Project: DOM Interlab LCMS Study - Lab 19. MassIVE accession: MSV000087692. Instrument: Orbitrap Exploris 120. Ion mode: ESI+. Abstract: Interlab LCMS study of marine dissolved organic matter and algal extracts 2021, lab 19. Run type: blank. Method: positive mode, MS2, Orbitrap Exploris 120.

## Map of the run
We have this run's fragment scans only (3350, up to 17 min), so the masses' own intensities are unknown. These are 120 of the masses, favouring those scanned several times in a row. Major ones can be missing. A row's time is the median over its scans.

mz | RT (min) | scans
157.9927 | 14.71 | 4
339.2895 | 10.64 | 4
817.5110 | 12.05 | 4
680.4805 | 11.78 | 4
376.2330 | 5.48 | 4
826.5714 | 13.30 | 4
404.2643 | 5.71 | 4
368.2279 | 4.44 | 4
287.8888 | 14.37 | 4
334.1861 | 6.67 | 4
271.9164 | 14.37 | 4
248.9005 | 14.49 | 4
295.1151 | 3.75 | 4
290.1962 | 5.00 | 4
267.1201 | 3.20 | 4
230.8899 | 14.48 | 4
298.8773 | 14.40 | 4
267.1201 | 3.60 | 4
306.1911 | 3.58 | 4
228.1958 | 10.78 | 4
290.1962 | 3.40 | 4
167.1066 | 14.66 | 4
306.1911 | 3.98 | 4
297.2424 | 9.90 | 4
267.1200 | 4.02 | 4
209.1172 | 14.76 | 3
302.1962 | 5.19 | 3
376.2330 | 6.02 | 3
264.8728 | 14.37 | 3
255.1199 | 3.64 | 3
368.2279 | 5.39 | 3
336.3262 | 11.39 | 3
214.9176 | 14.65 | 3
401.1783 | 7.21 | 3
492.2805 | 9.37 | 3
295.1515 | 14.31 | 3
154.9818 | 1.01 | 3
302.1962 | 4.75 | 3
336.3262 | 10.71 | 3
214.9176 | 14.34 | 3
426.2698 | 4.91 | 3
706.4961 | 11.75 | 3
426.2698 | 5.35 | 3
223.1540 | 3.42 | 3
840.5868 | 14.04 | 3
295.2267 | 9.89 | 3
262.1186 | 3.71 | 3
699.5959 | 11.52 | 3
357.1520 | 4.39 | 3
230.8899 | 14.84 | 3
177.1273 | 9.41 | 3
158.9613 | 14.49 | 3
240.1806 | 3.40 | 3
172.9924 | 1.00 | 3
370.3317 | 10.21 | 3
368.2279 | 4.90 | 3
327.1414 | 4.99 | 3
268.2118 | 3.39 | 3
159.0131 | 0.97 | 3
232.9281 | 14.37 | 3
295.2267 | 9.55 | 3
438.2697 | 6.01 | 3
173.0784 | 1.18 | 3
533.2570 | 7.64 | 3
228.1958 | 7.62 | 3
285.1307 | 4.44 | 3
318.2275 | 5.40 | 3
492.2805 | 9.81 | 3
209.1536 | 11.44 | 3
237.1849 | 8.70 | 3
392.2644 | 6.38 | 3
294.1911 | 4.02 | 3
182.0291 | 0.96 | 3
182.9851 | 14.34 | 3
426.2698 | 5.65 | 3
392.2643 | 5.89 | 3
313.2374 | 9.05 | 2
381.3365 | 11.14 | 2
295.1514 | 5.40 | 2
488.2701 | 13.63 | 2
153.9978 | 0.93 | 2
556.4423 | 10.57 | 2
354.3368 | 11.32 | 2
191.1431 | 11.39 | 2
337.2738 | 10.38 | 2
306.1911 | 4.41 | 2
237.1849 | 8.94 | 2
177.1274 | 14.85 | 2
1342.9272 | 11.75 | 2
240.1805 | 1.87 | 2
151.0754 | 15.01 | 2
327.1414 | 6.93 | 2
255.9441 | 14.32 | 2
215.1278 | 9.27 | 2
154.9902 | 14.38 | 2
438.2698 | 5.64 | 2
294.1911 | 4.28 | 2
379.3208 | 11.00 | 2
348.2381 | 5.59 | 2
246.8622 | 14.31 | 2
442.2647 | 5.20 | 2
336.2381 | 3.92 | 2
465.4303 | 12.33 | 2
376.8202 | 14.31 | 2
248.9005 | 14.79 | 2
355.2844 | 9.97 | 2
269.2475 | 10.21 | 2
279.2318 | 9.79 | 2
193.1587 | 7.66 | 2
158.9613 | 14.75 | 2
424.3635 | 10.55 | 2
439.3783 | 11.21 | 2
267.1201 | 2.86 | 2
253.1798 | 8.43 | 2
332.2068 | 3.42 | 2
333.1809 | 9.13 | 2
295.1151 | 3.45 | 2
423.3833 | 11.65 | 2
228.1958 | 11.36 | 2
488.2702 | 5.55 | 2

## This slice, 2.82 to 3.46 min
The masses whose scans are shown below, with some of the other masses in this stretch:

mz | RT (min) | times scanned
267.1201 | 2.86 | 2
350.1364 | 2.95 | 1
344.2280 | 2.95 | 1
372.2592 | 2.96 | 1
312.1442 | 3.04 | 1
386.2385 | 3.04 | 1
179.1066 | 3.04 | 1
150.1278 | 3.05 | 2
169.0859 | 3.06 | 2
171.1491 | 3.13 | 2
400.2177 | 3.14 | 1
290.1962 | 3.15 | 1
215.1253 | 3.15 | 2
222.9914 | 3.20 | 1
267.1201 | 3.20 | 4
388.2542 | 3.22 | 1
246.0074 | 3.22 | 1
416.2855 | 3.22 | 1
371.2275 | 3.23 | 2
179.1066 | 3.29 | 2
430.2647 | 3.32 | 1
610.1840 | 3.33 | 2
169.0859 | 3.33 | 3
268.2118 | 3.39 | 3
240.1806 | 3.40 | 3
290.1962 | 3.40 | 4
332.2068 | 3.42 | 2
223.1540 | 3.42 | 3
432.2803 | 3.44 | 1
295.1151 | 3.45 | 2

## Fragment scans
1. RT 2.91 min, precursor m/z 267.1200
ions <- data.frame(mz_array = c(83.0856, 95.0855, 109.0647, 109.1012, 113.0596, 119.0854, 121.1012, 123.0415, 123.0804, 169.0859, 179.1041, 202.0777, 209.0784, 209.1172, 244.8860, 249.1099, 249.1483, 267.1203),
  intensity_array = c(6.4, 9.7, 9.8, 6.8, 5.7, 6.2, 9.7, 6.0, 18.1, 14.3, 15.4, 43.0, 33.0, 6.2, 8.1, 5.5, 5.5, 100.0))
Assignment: Likely formula C12H20O5 ([M+Na]+, ion C12H20NaO5+).
Peaks: 267.1203 precursor; 249.1099 C12H18NaO4+ (loss of H2O); 209.1172 C12H17O3+; 209.0784 C9H14NaO4+ (loss of C3H6O); 179.1041 C9H16NaO2+ (loss of C3H4O3); 169.0859 C9H13O3+ (loss of C3H7NaO2); 123.0415 C5H8NaO2+; 119.0854 C9H11+; 113.0596 C6H9O2+; 109.1012 C8H13+; 109.0647 C7H9O+; 95.0855 C7H11+; 83.0856 C6H11+

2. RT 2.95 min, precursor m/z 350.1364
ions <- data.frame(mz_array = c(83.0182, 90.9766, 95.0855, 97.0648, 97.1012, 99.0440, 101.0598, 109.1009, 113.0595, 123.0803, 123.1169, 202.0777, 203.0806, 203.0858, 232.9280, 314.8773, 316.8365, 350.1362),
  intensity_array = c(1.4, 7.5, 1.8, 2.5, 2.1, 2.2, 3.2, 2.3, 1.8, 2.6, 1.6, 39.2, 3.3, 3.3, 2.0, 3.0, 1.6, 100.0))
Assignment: Small ions: 109.1009 C8H13+, 101.0598 C5H9O2+, 99.0440 C5H7O2+, 97.1012 C7H13+, 97.0648 C6H9O+.

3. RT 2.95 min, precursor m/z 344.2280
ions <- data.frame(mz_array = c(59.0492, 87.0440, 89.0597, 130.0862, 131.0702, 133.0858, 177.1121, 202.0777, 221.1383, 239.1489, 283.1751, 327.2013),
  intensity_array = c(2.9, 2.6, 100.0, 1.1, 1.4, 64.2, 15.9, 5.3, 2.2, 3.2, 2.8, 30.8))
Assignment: [M+NH4]+ of C14H30O8: heptaethylene glycol, OCCOCCOCCOCCOCCOCCOCCO.
Structure candidates for C14H30O8 [M+NH4]+, most likely first: heptaethylene glycol, OCCOCCOCCOCCOCCOCCOCCO: 96%; something else: 4%
Peaks: 327.2013 C14H31O8+ (loss of NH3); 177.1121 C8H17O4+ from *CCOCCOCCOCCO; 133.0858 C6H13O3+ from *CCOCCOCCO; 89.0597 C4H9O2+ from *CCOCCO

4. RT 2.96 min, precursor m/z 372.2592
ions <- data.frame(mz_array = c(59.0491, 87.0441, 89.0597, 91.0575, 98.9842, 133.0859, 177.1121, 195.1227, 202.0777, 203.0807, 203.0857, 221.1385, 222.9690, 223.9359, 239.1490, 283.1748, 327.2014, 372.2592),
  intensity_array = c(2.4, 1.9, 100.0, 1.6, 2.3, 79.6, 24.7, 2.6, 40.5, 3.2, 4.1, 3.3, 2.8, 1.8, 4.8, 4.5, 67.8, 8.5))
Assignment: Likely formula C16H34O8 ([M+NH4]+, ion C16H38NO8+). Likely class: Organooxygen compounds.
Structure candidates for C16H34O8 [M+NH4]+, most likely first: CCOCCOCCOCCOCCOCCOCCOCCO: 20%; something else: 80%
Peaks: 372.2592 precursor; 327.2014 C14H31O8+ (loss of C2H7N); 283.1748 C12H27O7+ (loss of C4H11NO); 239.1490 C10H23O6+; 177.1121 C8H17O4+; 133.0859 C6H13O3+; 89.0597 C4H9O2+

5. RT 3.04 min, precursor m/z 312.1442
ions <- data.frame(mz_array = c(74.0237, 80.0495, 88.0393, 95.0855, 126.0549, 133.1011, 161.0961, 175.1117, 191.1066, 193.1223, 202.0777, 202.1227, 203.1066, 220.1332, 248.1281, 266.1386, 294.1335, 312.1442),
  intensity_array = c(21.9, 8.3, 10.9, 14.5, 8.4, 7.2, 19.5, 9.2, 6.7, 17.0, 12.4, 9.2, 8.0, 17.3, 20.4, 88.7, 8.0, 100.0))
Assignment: C15H21NO6, seen as [M+H]+. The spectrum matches 3-Pyrrolidineacetic acid, 2-carboxy-4-[(1Z,3E,5R)-5-carboxy-1-methyl-1,3-hexadien-1-yl]-, (2S,3S,4S)-, N1CC(C(C)=CC=CC(C)C(=O)O)C(CC(=O)O)C1C(=O)O (MSI level 2). (Organic acids and derivatives / Carboxylic acids and derivatives).
Peaks: 312.1442 precursor; 294.1335 C15H20NO5+ (loss of H2O); 266.1386 C14H20NO4+ (loss of CH2O2); 248.1281 C14H18NO3+ (loss of CH2O2 + H2O); 220.1332 C13H18NO2+ (loss of C2H4O4); 203.1066 C13H15O2+; 202.1227 C13H16NO+; 193.1223 C12H17O2+; 191.1066 C12H15O2+; 175.1117 C12H15O+; 161.0961 C11H13O+; 133.1011 C10H13+; 126.0549 C6H8NO2+; 95.0855 C7H11+; 88.0393 C3H6NO2+; 80.0495 C5H6N+; 74.0237 C2H4NO2+

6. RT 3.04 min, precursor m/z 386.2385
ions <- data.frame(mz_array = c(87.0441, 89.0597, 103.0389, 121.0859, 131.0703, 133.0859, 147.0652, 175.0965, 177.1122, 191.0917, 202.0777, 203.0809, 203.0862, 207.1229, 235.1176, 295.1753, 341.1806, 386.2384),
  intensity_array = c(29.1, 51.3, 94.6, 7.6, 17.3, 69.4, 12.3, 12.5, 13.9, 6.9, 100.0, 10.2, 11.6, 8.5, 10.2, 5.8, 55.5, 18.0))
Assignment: Likely formula C16H32O9 ([M+NH4]+, ion C16H36NO9+).
Structure candidates for C16H32O9 [M+NH4]+, most likely first: CCOC(=O)COCCOCCOCCOCCOCCOCCO: 14%; something else: 86%
Peaks: 386.2384 precursor; 341.1806 C14H29O9+ (loss of C2H7N); 295.1753 C13H27O7+ (loss of C3H9NO2); 207.1229 C9H19O5+; 191.0917 C8H15O5+; 177.1122 C8H17O4+; 175.0965 C8H15O4+; 147.0652 C6H11O4+; 133.0859 C6H13O3+; 131.0703 C6H11O3+; 103.0389 C4H7O3+; 89.0597 C4H9O2+; 87.0441 C4H7O2+

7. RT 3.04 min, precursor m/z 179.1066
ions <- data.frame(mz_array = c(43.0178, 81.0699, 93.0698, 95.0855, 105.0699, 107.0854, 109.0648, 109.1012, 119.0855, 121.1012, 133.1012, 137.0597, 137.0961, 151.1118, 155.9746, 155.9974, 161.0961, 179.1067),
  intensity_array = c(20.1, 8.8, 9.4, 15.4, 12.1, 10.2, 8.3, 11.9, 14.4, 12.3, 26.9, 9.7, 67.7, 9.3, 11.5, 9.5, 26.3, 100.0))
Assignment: Composition C11H15O2+; not identified further. Likely class: Organooxygen compounds.
Peaks: 179.1067 precursor; 161.0961 C11H13O+ (loss of H2O); 151.1118 C10H15O+ (loss of CO); 137.0597 C8H9O2+ (loss of C3H6); 133.1012 C10H13+ (loss of CH2O2); 119.0855 C9H11+ (loss of C2H4O2); 109.1012 C8H13+ (loss of C3H2O2); 109.0648 C7H9O+ (loss of C4H6O); 107.0854 C8H11+ (loss of C3H4O2); 105.0699 C8H9+ (loss of C3H6O2); 95.0855 C7H11+ (loss of C4H4O2); 93.0698 C7H9+ (loss of C4H6O2); 81.0699 C6H9+ (loss of C5H6O2); 43.0178 C2H3O+

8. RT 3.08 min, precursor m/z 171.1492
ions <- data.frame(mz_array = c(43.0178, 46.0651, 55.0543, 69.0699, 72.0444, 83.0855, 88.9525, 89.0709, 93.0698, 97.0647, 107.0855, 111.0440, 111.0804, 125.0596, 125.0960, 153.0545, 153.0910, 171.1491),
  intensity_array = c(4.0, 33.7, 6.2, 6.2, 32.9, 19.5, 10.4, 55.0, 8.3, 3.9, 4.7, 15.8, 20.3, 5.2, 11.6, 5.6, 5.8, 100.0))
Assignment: Likely formula C9H18N2O ([M+H]+, ion C9H19N2O+).
Structure candidates for C9H18N2O [M+H]+, most likely first: 3-Cyclohexyl-1,1-dimethylurea, CN(C)C(=O)NC1CCCCC1: 36%; something else: 64%
Peaks: 171.1491 precursor; 111.0804 C7H11O+ (loss of C2H8N2); 107.0855 C8H11+; 97.0647 C6H9O+ (loss of C3H10N2); 93.0698 C7H9+; 89.0709 C3H9N2O+ (loss of C6H10); 83.0855 C6H11+ (loss of C3H8N2O); 72.0444 C3H6NO+ (loss of C6H13N); 69.0699 C5H9+; 55.0543 C4H7+; 46.0651 C2H8N+; 43.0178 C2H3O+

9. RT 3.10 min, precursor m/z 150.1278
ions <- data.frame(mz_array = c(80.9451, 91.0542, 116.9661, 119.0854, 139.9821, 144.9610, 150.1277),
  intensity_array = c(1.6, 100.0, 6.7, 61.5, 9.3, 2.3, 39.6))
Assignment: Composition C10H16N+; not identified further. Likely class: Benzene and substituted derivatives.
Peaks: 150.1277 precursor; 119.0854 C9H11+ (loss of CH5N); 91.0542 C7H7+ (loss of C3H9N)

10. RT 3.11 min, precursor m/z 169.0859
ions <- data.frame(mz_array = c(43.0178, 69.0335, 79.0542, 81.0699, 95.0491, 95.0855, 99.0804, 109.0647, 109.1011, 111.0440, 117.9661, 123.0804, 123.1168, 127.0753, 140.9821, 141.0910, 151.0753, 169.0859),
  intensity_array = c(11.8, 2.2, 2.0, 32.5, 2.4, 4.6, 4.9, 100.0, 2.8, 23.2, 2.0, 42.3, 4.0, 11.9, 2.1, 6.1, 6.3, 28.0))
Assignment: Composition C9H13O3+; not identified further.
Peaks: 169.0859 precursor; 151.0753 C9H11O2+ (loss of H2O); 141.0910 C8H13O2+ (loss of CO); 127.0753 C7H11O2+ (loss of C2H2O); 111.0440 C6H7O2+ (loss of C3H6O); 109.0647 C7H9O+ (loss of C2H4O2); 99.0804 C6H11O+ (loss of C3H2O2); 95.0855 C7H11+ (loss of C2H2O3); 81.0699 C6H9+ (loss of C3H4O3); 43.0178 C2H3O+

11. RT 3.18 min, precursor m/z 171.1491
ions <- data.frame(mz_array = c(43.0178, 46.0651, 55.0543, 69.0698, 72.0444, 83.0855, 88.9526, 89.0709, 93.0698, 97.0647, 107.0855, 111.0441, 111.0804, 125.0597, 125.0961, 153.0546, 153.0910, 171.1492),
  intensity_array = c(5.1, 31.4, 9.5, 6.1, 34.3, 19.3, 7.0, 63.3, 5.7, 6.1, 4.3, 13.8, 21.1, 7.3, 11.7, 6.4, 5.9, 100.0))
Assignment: Likely formula C9H18N2O ([M+H]+, ion C9H19N2O+).
Structure candidates for C9H18N2O [M+H]+, most likely first: 3-Cyclohexyl-1,1-dimethylurea, CN(C)C(=O)NC1CCCCC1: 36%; something else: 64%
Peaks: 171.1492 precursor; 111.0804 C7H11O+ (loss of C2H8N2); 107.0855 C8H11+; 97.0647 C6H9O+ (loss of C3H10N2); 93.0698 C7H9+; 89.0709 C3H9N2O+ (loss of C6H10); 83.0855 C6H11+ (loss of C3H8N2O); 72.0444 C3H6NO+ (loss of C6H13N); 69.0698 C5H9+; 55.0543 C4H7+; 46.0651 C2H8N+; 43.0178 C2H3O+

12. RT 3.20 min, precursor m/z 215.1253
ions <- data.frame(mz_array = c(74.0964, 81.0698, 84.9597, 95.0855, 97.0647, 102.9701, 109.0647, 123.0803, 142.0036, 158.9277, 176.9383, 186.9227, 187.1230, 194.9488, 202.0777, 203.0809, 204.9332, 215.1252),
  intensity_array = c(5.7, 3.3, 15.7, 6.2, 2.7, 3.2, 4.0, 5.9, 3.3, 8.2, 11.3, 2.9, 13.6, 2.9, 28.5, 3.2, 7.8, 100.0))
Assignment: Small ions: 74.0964 C4H12N+.

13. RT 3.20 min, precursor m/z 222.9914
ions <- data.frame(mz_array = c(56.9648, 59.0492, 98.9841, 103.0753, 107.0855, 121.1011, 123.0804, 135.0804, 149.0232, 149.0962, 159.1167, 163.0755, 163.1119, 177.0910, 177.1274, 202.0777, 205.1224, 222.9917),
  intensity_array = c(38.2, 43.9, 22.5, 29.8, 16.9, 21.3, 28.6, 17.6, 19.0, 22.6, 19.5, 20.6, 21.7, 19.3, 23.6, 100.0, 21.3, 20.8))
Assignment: No annotation.

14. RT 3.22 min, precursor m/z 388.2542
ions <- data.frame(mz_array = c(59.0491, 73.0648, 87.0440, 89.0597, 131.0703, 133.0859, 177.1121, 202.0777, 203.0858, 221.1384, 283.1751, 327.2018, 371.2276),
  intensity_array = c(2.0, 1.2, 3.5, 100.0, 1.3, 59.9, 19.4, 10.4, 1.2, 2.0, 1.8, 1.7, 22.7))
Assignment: [M+NH4]+ of C16H34O9: Octaethylene glycol, OCCOCCOCCOCCOCCOCCOCCOCCO.
Structure candidates for C16H34O9 [M+NH4]+, most likely first: Octaethylene glycol, OCCOCCOCCOCCOCCOCCOCCOCCO: 90%; something else: 10%
Peaks: 371.2276 C16H35O9+ (loss of NH3); 177.1121 C8H17O4+ from *CCOCCOCCOCCO; 133.0859 C6H13O3+ from *CCOCCOCCO; 89.0597 C4H9O2+ from *CCOCCO

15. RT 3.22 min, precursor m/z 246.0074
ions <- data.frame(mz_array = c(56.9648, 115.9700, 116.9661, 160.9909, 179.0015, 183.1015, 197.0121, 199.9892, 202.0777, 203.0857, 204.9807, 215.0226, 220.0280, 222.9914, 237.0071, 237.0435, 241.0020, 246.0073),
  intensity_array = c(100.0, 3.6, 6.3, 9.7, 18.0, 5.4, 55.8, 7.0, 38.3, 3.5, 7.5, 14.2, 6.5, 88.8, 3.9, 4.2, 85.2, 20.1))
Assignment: Reads as calcium adduct ion (CaC10H8NO4+).

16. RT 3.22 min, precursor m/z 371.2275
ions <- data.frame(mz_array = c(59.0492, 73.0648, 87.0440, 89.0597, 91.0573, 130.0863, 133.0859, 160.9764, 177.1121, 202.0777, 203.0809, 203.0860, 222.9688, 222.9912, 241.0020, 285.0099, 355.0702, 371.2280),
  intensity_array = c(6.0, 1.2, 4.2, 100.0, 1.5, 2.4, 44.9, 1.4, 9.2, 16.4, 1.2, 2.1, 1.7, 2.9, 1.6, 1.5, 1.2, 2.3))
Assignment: Appears at about the same time as scan 14, and together they fit one molecule, C16H34O9, as [M+NH4]+ there and [M+H]+ here. Likely Octaethylene glycol, OCCOCCOCCOCCOCCOCCOCCOCCO (C16H34O9, [M+H]+). Likely class: Organooxygen compounds.
Structure candidates for C16H34O9 [M+H]+, most likely first: Octaethylene glycol, OCCOCCOCCOCCOCCOCCOCCOCCO: 90%; something else: 10%
Peaks: 371.2280 precursor; 177.1121 C8H17O4+ from *CCOCCOCCOCCO; 133.0859 C6H13O3+ from *CCOCCOCCO; 89.0597 C4H9O2+ from *CCOCCO; 87.0440 C4H7O2+; 59.0492 C3H7O+

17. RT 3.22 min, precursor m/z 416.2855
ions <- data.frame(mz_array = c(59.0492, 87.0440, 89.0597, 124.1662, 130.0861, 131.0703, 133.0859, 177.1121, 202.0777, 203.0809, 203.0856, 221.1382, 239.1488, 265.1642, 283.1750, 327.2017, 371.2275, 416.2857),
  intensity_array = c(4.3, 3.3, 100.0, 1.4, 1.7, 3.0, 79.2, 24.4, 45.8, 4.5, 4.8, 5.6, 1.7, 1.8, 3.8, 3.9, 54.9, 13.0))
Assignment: Likely formula C18H38O9 ([M+NH4]+, ion C18H42NO9+). Likely class: Organooxygen compounds.
Structure candidates for C18H38O9 [M+NH4]+, most likely first: 3,6,9,12,15,18,21,24-octaoxahexacosan-1-ol, CCOCCOCCOCCOCCOCCOCCOCCOCCO: 41%; something else: 59%
Peaks: 416.2857 precursor; 371.2275 C16H35O9+ (loss of C2H7N); 221.1382 C10H21O5+; 177.1121 C8H17O4+; 133.0859 C6H13O3+; 89.0597 C4H9O2+; 59.0492 C3H7O+

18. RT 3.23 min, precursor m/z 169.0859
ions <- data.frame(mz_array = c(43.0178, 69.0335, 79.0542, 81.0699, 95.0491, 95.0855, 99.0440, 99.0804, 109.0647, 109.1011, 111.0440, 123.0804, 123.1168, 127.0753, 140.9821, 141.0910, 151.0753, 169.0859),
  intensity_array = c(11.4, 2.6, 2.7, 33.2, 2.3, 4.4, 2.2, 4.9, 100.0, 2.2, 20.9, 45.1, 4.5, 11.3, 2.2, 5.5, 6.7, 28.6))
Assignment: Composition C9H13O3+; not identified further.
Peaks: 169.0859 precursor; 151.0753 C9H11O2+ (loss of H2O); 141.0910 C8H13O2+ (loss of CO); 127.0753 C7H11O2+ (loss of C2H2O); 111.0440 C6H7O2+ (loss of C3H6O); 109.0647 C7H9O+ (loss of C2H4O2); 99.0804 C6H11O+ (loss of C3H2O2); 95.0855 C7H11+ (loss of C2H2O3); 81.0699 C6H9+ (loss of C3H4O3); 43.0178 C2H3O+

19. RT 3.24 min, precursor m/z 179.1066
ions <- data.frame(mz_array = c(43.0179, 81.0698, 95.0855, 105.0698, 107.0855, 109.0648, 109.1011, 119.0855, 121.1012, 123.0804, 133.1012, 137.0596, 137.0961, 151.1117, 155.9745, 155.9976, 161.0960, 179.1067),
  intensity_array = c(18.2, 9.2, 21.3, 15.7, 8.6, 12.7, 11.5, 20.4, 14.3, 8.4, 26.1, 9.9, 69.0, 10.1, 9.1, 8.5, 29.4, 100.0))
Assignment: Composition C11H15O2+; not identified further. Likely class: Organooxygen compounds.
Peaks: 179.1067 precursor; 161.0960 C11H13O+ (loss of H2O); 151.1117 C10H15O+ (loss of CO); 137.0596 C8H9O2+ (loss of C3H6); 133.1012 C10H13+ (loss of CH2O2); 119.0855 C9H11+ (loss of C2H4O2); 109.1011 C8H13+ (loss of C3H2O2); 109.0648 C7H9O+ (loss of C4H6O); 107.0855 C8H11+ (loss of C3H4O2); 105.0698 C8H9+ (loss of C3H6O2); 95.0855 C7H11+ (loss of C4H4O2); 81.0698 C6H9+ (loss of C5H6O2); 43.0179 C2H3O+

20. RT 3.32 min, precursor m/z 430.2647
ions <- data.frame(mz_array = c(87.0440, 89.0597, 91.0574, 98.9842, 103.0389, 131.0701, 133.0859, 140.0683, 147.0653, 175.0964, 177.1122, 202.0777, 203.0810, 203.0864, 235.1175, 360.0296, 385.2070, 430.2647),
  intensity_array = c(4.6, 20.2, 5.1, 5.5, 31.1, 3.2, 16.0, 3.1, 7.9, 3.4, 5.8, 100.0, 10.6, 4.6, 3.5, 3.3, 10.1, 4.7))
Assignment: Losses from the precursor: C2H7N to 385.2070. Small ions: 147.0653 C6H11O4+, 133.0859 C6H13O3+, 103.0389 C4H7O3+, 89.0597 C4H9O2+.

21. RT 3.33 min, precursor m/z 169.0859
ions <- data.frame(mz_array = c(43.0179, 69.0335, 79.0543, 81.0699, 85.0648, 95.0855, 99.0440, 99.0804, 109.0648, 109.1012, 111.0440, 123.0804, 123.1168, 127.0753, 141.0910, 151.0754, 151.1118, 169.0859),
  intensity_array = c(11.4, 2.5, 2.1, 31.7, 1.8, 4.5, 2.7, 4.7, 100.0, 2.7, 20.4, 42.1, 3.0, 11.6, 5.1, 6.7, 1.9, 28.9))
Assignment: Composition C9H13O3+; not identified further.
Peaks: 169.0859 precursor; 151.0754 C9H11O2+ (loss of H2O); 141.0910 C8H13O2+ (loss of CO); 127.0753 C7H11O2+ (loss of C2H2O); 111.0440 C6H7O2+ (loss of C3H6O); 109.0648 C7H9O+ (loss of C2H4O2); 99.0804 C6H11O+ (loss of C3H2O2); 95.0855 C7H11+ (loss of C2H2O3); 81.0699 C6H9+ (loss of C3H4O3); 43.0179 C2H3O+

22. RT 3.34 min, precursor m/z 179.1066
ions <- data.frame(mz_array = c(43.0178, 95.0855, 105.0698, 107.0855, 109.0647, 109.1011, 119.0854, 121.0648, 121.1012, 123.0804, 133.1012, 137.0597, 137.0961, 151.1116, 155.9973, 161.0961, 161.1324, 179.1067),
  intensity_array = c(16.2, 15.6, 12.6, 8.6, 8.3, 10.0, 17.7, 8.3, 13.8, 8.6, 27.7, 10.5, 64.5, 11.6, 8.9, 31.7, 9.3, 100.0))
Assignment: Composition C11H15O2+; not identified further. Likely class: Organooxygen compounds.
Peaks: 179.1067 precursor; 161.0961 C11H13O+ (loss of H2O); 151.1116 C10H15O+ (loss of CO); 137.0597 C8H9O2+ (loss of C3H6); 133.1012 C10H13+ (loss of CH2O2); 121.0648 C8H9O+ (loss of C3H6O); 119.0854 C9H11+ (loss of C2H4O2); 109.1011 C8H13+ (loss of C3H2O2); 109.0647 C7H9O+ (loss of C4H6O); 107.0855 C8H11+ (loss of C3H4O2); 105.0698 C8H9+ (loss of C3H6O2); 95.0855 C7H11+ (loss of C4H4O2); 43.0178 C2H3O+

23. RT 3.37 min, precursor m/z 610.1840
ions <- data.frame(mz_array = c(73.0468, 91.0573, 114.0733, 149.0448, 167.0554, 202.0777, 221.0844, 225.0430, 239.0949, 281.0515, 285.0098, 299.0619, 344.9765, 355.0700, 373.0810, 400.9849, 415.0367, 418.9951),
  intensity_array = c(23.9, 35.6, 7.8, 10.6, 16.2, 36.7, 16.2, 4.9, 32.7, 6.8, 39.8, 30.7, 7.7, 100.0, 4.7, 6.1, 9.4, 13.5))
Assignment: Reads as siloxane background ion.

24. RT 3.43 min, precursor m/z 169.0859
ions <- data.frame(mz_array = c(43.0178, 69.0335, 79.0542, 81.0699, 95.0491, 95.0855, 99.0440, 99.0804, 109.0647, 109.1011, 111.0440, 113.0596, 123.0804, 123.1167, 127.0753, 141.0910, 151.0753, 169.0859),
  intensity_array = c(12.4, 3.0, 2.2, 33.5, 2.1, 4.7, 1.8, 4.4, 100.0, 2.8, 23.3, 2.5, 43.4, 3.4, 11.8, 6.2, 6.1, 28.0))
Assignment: Composition C9H13O3+; not identified further.
Peaks: 169.0859 precursor; 151.0753 C9H11O2+ (loss of H2O); 141.0910 C8H13O2+ (loss of CO); 127.0753 C7H11O2+ (loss of C2H2O); 111.0440 C6H7O2+ (loss of C3H6O); 109.0647 C7H9O+ (loss of C2H4O2); 99.0804 C6H11O+ (loss of C3H2O2); 95.0855 C7H11+ (loss of C2H2O3); 81.0699 C6H9+ (loss of C3H4O3); 43.0178 C2H3O+

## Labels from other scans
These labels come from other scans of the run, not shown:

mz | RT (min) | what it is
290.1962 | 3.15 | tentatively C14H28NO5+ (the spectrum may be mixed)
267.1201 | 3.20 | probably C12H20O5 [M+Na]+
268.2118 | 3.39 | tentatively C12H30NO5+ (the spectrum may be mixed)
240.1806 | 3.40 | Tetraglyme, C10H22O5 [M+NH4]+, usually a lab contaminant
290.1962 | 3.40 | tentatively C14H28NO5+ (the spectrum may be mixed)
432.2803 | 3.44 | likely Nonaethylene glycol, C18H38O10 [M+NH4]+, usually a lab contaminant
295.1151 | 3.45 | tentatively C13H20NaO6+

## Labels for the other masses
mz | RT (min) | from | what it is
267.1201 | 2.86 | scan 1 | probably C12H20O5 [M+Na]+
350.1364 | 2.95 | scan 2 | unknown
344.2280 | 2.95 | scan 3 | heptaethylene glycol, C14H30O8 [M+NH4]+, usually a lab contaminant
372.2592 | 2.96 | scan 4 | probably C16H34O8 [M+NH4]+, in a PEG-type series, so probably a contaminant
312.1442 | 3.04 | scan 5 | putatively 3-Pyrrolidineacetic acid, 2-carboxy-4-[(1Z,3E,5R)-5-carboxy-1-methyl-1,3-hexadien-1-yl]-, (2S,3S,4S)-, C15H21NO6 [M+H]+
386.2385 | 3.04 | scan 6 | probably C16H32O9 [M+NH4]+, in a PEG-type series, so probably a contaminant
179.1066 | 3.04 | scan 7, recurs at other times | C11H15O2+ (perhaps background, or a peak's tail)
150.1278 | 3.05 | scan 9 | C10H16N+
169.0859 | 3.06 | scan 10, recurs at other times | C9H13O3+ (perhaps background, or a peak's tail)
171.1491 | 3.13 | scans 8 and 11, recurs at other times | probably C9H18N2O [M+H]+ (perhaps background, or a peak's tail)
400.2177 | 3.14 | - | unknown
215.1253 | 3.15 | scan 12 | unknown
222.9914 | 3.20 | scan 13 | unknown
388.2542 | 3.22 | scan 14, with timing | probably [M+NH4]+ of the molecule that gives 371.2275 (likely Octaethylene glycol), usually a lab contaminant
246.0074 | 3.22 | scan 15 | probably a calcium adduct ion
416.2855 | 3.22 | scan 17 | probably C18H38O9 [M+NH4]+, in a PEG-type series, so probably a contaminant
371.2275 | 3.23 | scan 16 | likely Octaethylene glycol, C16H34O9 [M+H]+, usually a lab contaminant
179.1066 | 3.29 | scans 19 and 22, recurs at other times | C11H15O2+ (perhaps background, or a peak's tail)
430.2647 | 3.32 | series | probably an ethoxylated polymer, in a series with steps of C2H4O
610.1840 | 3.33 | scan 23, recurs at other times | probably a siloxane background ion (perhaps background, or a peak's tail)
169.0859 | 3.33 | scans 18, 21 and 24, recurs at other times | C9H13O3+ (perhaps background, or a peak's tail)
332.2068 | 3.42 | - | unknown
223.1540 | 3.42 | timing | probably [M+H]+ of the molecule that gives 240.1806 (Tetraglyme), usually a lab contaminant

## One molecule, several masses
- At 3.23 min, 2 masses probably come from one molecule, likely Octaethylene glycol (C16H34O9), usually a lab contaminant: 371.2275 [M+H]+ and 388.2542 [M+NH4]+.
- At 3.40 min, 2 masses probably come from one molecule, Tetraglyme (C10H22O5), usually a lab contaminant: 240.1806 [M+NH4]+ and 223.1540 [M+H]+.